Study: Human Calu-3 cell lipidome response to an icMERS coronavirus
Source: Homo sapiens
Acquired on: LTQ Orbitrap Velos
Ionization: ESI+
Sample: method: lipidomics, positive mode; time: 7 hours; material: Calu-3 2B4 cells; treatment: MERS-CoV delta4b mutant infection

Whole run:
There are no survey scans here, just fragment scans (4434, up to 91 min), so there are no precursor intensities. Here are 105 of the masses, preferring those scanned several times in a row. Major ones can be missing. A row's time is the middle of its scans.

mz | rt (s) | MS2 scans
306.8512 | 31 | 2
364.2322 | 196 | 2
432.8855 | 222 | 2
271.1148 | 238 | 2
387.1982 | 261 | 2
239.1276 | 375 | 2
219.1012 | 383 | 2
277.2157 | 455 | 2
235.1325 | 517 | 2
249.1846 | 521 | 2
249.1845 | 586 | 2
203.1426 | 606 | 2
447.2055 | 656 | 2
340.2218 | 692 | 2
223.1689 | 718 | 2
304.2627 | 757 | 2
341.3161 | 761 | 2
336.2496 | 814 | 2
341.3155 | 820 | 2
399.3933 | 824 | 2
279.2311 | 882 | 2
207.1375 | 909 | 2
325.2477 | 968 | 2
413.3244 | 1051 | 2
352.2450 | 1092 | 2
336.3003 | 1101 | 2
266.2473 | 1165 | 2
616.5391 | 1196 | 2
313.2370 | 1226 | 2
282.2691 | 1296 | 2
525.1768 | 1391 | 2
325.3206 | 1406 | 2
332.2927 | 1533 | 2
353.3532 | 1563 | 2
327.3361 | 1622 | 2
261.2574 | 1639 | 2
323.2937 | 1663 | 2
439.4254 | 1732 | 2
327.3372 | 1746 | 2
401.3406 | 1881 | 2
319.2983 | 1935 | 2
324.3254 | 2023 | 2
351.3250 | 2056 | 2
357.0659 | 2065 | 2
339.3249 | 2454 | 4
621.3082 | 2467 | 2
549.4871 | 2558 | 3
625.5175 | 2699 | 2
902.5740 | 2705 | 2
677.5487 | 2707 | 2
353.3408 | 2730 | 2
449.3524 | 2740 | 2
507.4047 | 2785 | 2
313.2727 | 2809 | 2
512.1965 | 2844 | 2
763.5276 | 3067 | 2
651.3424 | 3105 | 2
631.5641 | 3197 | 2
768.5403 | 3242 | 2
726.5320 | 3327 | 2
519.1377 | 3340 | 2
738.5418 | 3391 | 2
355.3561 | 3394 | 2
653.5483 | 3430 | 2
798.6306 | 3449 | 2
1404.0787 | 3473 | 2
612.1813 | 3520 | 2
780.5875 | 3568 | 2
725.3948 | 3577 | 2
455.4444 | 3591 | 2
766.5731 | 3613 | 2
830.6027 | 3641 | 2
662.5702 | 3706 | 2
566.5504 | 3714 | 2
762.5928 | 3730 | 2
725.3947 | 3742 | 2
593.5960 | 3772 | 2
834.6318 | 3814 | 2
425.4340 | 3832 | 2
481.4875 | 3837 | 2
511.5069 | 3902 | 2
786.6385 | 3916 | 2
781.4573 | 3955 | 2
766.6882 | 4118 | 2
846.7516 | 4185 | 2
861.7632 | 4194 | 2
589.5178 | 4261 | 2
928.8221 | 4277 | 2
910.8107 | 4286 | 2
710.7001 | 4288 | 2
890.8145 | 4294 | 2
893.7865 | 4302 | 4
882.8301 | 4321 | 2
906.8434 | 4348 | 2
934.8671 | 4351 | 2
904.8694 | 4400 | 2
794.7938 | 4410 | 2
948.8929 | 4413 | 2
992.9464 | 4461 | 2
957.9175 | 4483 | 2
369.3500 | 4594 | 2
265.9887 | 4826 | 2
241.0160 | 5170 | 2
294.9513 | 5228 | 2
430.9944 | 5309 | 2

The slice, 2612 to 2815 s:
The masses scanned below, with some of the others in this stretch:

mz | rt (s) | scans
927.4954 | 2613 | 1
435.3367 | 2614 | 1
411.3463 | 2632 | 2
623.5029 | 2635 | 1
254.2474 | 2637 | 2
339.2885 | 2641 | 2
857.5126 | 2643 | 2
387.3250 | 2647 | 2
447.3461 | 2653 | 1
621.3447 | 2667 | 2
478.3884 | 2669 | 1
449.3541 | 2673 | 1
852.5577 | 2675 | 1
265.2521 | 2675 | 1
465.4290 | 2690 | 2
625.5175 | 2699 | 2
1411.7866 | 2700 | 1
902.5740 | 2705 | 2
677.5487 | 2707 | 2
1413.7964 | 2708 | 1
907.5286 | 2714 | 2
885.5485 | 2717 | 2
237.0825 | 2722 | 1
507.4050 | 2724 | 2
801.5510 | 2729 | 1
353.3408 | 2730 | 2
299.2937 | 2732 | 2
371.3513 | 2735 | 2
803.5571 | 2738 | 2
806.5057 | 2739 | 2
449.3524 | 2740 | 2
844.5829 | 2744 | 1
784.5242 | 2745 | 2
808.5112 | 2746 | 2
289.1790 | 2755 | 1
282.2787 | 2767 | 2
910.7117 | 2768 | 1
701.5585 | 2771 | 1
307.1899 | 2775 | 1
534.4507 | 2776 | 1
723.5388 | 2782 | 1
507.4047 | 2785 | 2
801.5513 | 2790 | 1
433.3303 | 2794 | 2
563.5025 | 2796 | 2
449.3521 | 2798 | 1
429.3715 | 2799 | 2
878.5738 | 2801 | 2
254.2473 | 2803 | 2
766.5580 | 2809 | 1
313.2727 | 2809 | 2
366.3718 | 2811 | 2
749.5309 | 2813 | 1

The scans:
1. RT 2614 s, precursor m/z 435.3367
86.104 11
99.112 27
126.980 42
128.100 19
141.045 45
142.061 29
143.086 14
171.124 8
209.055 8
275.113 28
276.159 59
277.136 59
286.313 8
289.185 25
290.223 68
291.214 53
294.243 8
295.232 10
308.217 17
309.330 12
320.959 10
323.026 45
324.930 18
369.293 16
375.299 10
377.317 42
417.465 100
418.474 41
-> Low-mass fragments fit 171.124 C7H15N4O+, 143.086 C11H11+, 142.061 C5H8N3O2+, 141.045 C9H5N2+.

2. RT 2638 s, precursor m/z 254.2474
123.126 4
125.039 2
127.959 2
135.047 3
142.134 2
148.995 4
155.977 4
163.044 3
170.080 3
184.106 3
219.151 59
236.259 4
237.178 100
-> Composition C16H32NO+; not identified further. A better scan would help confirm this. Some main peaks are unassigned, so the spectrum may be mixed.

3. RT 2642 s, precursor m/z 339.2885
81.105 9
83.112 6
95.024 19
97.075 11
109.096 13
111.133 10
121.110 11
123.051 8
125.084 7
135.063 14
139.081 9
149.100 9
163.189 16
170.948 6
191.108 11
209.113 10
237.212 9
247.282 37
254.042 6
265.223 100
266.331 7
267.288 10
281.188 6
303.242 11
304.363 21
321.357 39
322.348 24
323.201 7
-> Composition C21H39O3+; not identified further. A better scan would help confirm this.

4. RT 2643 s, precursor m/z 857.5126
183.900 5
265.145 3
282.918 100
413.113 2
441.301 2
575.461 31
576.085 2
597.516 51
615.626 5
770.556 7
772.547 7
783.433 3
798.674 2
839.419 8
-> Composition C43H79NaO13P+; not identified further. A better scan would help confirm this.

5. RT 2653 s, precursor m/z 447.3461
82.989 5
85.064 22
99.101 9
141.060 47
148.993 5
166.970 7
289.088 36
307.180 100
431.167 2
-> Best ion formula, uncertain: C28H47O4+. Some main peaks are unassigned, so the spectrum may be mixed.

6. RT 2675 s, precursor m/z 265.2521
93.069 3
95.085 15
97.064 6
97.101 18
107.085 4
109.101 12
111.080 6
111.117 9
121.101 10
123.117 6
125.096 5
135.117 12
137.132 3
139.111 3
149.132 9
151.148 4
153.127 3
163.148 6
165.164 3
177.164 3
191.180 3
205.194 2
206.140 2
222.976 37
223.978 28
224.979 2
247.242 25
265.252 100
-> Composition C18H33O+; not identified further. Likely class: Fatty Acyls.
Peak formulas, by exact mass:
- 93.069 C7H9+
- 95.085 C7H11+
- 97.064 C6H9O+
- 97.101 C7H13+
- 107.085 C8H11+
- 109.101 C8H13+
- 111.080 C7H11O+
- 111.117 C8H15+
- 121.101 C9H13+
- 123.117 C9H15+
- 125.096 C8H13O+
- 135.117 C10H15+
- 137.132 C10H17+
- 139.111 C9H15O+
- 149.132 C11H17+
- 151.148 C11H19+
- 153.127 C10H17O+
- 163.148 C12H19+
- 165.164 C12H21+
- 177.164 C13H21+ loss of C5H12O
- 191.180 C14H23+ loss of C4H10O
- 205.194 C15H25+ loss of C3H8O
- 247.242 C18H31+ loss of H2O
- 265.252 C18H33O+ (precursor)

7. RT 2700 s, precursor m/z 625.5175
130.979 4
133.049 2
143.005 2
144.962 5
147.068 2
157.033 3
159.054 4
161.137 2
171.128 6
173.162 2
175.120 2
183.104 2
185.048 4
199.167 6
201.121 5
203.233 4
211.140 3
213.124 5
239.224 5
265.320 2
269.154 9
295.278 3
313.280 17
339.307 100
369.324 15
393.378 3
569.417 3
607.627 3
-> Composition C41H69O4+; not identified further. A better scan would help confirm this.

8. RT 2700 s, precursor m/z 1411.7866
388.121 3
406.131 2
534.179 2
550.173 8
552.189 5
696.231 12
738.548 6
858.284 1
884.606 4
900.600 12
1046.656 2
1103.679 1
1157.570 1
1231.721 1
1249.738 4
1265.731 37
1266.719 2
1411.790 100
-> Precursor loses C6H10O4 to 1265.731, C6H10O5 to 1249.738.

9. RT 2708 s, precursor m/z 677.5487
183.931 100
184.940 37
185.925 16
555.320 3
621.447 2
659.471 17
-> Likely inorganic or metal-containing ion.

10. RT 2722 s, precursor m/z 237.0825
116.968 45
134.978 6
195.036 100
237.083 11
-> Likely inorganic or metal-containing ion.

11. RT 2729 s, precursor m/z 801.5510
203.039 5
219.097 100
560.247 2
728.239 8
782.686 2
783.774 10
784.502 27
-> [M+NH4]+ of C48H69N3O6; best candidate, uncertain: Irganox 3114, CC(C)(C)c1cc(Cn2c(=O)n(Cc3cc(C(C)(C)C)c(O)c(C(C)(C)C)c3)c(=O)n(Cc3cc(C(C)(C)C)c(O)c(C(C)(C)C)c3)c2=O)cc(C(C)(C)C)c1O. Another ion of the same compound would help confirm this.
Peak formulas, by exact mass:
- 219.097 C8H15N2O5+

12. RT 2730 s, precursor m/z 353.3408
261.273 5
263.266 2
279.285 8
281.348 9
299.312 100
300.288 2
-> Best ion formula, uncertain: C23H45O2+. A better scan would help confirm this.

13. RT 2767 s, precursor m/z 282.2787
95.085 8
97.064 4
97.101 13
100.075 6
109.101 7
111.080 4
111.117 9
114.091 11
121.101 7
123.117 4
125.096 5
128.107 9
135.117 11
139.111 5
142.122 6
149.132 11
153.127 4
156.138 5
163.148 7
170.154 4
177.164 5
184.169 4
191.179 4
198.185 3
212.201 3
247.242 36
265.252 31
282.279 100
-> Tentatively the lipid FA 18:1 amide (C18H35NO, [M+H]+).
Peak formulas, by exact mass:
- 95.085 C7H11+
- 97.064 C6H9O+
- 97.101 C7H13+
- 100.075 C5H10NO+
- 109.101 C8H13+
- 111.080 C7H11O+
- 111.117 C8H15+
- 114.091 C6H12NO+
- 121.101 C9H13+
- 123.117 C9H15+
- 125.096 C8H13O+
- 128.107 C7H14NO+
- 135.117 C10H15+
- 139.111 C9H15O+
- 142.122 C8H16NO+
- 149.132 C11H17+
- 153.127 C10H17O+
- 156.138 C9H18NO+
- 170.154 C10H20NO+
- 184.169 C11H22NO+ loss of C7H14
- 198.185 C12H24NO+ loss of C6H12
- 212.201 C13H26NO+ loss of C5H10
- 247.242 C18H31+ loss of H2O + NH3
- 265.252 C18H33O+ loss of NH3
- 282.279 C18H36NO+ (precursor)

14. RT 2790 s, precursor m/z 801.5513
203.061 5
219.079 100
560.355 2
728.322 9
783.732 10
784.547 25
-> Likely formula C48H69N3O6 ([M+NH4]+, ion C48H73N4O6+). Another ion of the same compound would help confirm this.
Peak formulas, by exact mass:
- 219.079 C16H11O+
- 784.547 C48H72N4O5+•

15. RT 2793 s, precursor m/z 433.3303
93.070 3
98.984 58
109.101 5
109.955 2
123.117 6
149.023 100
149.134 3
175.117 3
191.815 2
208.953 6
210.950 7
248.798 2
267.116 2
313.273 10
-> Best ion formula, uncertain: C27H45O4+.
Peak formulas, by exact mass:
- 109.101 C8H13+
- 123.117 C9H15+
- 149.023 C8H5O3+
- 313.273 C19H37O3+
Candidates for C27H44O4 [M+H]+, with the chance of each:
- 16% 2-O-decyl 1-O-nonyl benzene-1,2-dicarboxylate, CCCCCCCCCCOC(=O)c1ccccc1C(=O)OCCCCCCCCC
- 84% none of these

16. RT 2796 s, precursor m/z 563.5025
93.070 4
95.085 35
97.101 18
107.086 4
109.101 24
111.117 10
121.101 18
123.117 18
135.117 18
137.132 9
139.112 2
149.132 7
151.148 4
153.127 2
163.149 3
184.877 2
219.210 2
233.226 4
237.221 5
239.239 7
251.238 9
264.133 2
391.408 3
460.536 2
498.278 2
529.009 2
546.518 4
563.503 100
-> Best ion formula, uncertain: C36H67O4+.
Peak formulas, by exact mass:
- 93.070 C7H9+
- 95.085 C7H11+
- 97.101 C7H13+
- 107.086 C8H11+
- 109.101 C8H13+
- 111.117 C8H15+
- 121.101 C9H13+
- 123.117 C9H15+
- 135.117 C10H15+
- 137.132 C10H17+
- 139.112 C9H15O+
- 149.132 C11H17+
- 151.148 C11H19+
- 153.127 C10H17O+
- 163.149 C12H19+
- 219.210 C16H27+
- 233.226 C17H29+
- 237.221 C16H29O+
- 251.238 C17H31O+
- 563.503 C36H67O4+ (precursor)

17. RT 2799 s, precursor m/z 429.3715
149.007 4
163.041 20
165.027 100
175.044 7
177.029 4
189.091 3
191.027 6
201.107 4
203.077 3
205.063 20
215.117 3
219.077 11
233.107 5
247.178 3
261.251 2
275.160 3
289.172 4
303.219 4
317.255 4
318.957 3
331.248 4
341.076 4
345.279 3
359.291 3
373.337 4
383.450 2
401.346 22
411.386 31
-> Composition C29H49O2+; not identified further. A better scan would help confirm this. Some main peaks are unassigned, so the spectrum may be mixed.

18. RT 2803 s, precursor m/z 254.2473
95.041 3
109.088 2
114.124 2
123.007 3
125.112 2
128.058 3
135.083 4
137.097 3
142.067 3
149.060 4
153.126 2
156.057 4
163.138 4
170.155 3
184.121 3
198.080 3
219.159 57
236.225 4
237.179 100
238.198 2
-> Composition C16H32NO+; not identified further. A better scan would help confirm this. Some main peaks are unassigned, so the spectrum may be mixed.

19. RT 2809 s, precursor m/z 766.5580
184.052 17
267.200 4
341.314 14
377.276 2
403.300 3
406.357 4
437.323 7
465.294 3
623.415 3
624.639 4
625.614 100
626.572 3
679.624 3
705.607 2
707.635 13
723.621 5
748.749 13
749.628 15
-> Best ion formula, uncertain: C40H81NO10P+. A better scan would help confirm this. Some main peaks are unassigned, so the spectrum may be mixed.

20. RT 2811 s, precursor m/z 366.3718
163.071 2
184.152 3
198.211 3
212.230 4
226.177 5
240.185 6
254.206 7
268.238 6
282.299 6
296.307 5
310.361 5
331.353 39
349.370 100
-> Best ion formula, uncertain: C24H48NO+.

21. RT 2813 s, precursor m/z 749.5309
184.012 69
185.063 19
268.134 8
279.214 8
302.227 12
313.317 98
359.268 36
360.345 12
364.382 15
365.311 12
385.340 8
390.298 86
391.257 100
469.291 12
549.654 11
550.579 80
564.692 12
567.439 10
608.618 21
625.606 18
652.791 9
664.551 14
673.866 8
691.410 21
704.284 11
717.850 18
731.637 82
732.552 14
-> Best ion formula, uncertain: C40H78O10P+. Another ion of the same compound would help confirm this. Some main peaks are unassigned, so the spectrum may be mixed.

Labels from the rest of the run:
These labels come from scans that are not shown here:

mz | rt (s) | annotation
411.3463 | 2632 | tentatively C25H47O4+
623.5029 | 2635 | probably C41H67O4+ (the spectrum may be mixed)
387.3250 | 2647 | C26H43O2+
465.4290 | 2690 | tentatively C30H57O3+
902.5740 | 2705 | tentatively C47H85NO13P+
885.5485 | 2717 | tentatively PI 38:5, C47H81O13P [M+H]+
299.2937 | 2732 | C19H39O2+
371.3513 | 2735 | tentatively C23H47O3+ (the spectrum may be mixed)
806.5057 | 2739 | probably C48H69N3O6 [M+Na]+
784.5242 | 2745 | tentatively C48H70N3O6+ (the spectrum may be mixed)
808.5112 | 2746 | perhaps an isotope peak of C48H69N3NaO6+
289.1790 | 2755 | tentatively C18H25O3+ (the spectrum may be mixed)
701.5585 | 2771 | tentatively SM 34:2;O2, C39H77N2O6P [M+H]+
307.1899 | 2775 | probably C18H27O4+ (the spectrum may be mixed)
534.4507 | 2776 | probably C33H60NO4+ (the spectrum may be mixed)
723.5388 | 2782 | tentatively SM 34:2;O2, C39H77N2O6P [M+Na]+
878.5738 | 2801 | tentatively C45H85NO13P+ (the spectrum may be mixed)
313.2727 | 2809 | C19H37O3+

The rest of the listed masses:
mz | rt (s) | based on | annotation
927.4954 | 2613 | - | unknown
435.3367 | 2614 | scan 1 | unknown
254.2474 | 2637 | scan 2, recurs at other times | probably C16H32NO+ (the spectrum may be mixed) (perhaps background, or a peak's tail)
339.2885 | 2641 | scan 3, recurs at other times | probably C21H39O3+ (perhaps background, or a peak's tail)
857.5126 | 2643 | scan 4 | probably C43H79NaO13P+
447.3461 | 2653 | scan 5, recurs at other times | tentatively C28H47O4+ (the spectrum may be mixed) (perhaps background, or a peak's tail)
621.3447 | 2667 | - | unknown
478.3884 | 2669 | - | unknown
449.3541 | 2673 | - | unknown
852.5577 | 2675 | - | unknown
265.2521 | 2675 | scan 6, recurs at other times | C18H33O+ (perhaps background, or a peak's tail)
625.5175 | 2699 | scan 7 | probably C41H69O4+
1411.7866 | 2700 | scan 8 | unknown
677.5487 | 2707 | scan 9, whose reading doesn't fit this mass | unknown
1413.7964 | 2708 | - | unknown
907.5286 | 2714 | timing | probably [M+Na]+ of the molecule that gives 885.5485 (tentatively PI 38:5)
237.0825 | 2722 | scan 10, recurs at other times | probably an inorganic or metal-containing ion (perhaps background, or a peak's tail)
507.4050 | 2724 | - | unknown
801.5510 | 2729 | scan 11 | tentatively Irganox 3114, C48H69N3O6 [M+NH4]+, usually a lab contaminant
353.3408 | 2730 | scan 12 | tentatively C23H45O2+
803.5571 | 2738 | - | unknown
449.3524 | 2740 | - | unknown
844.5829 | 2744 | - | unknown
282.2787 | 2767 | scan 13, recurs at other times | tentatively FA 18:1 amide, C18H35NO [M+H]+, usually a lab contaminant (perhaps background, or a peak's tail)
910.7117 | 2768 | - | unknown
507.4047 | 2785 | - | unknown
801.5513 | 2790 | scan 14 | probably C48H69N3O6 [M+NH4]+
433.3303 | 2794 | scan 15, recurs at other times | tentatively C27H45O4+ (perhaps background, or a peak's tail)
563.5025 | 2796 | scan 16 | tentatively C36H67O4+
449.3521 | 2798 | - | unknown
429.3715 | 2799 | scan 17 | probably C29H49O2+ (the spectrum may be mixed)
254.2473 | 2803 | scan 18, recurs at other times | probably C16H32NO+ (the spectrum may be mixed) (perhaps background, or a peak's tail)
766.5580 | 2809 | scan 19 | tentatively C40H81NO10P+ (the spectrum may be mixed)
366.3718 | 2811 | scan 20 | tentatively C24H48NO+
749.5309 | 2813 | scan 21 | tentatively C40H78O10P+ (the spectrum may be mixed)

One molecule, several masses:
- At 2717 s, 2 masses probably come from one molecule, tentatively PI 38:5 (C47H81O13P): 885.5485 [M+H]+ and 907.5286 [M+Na]+.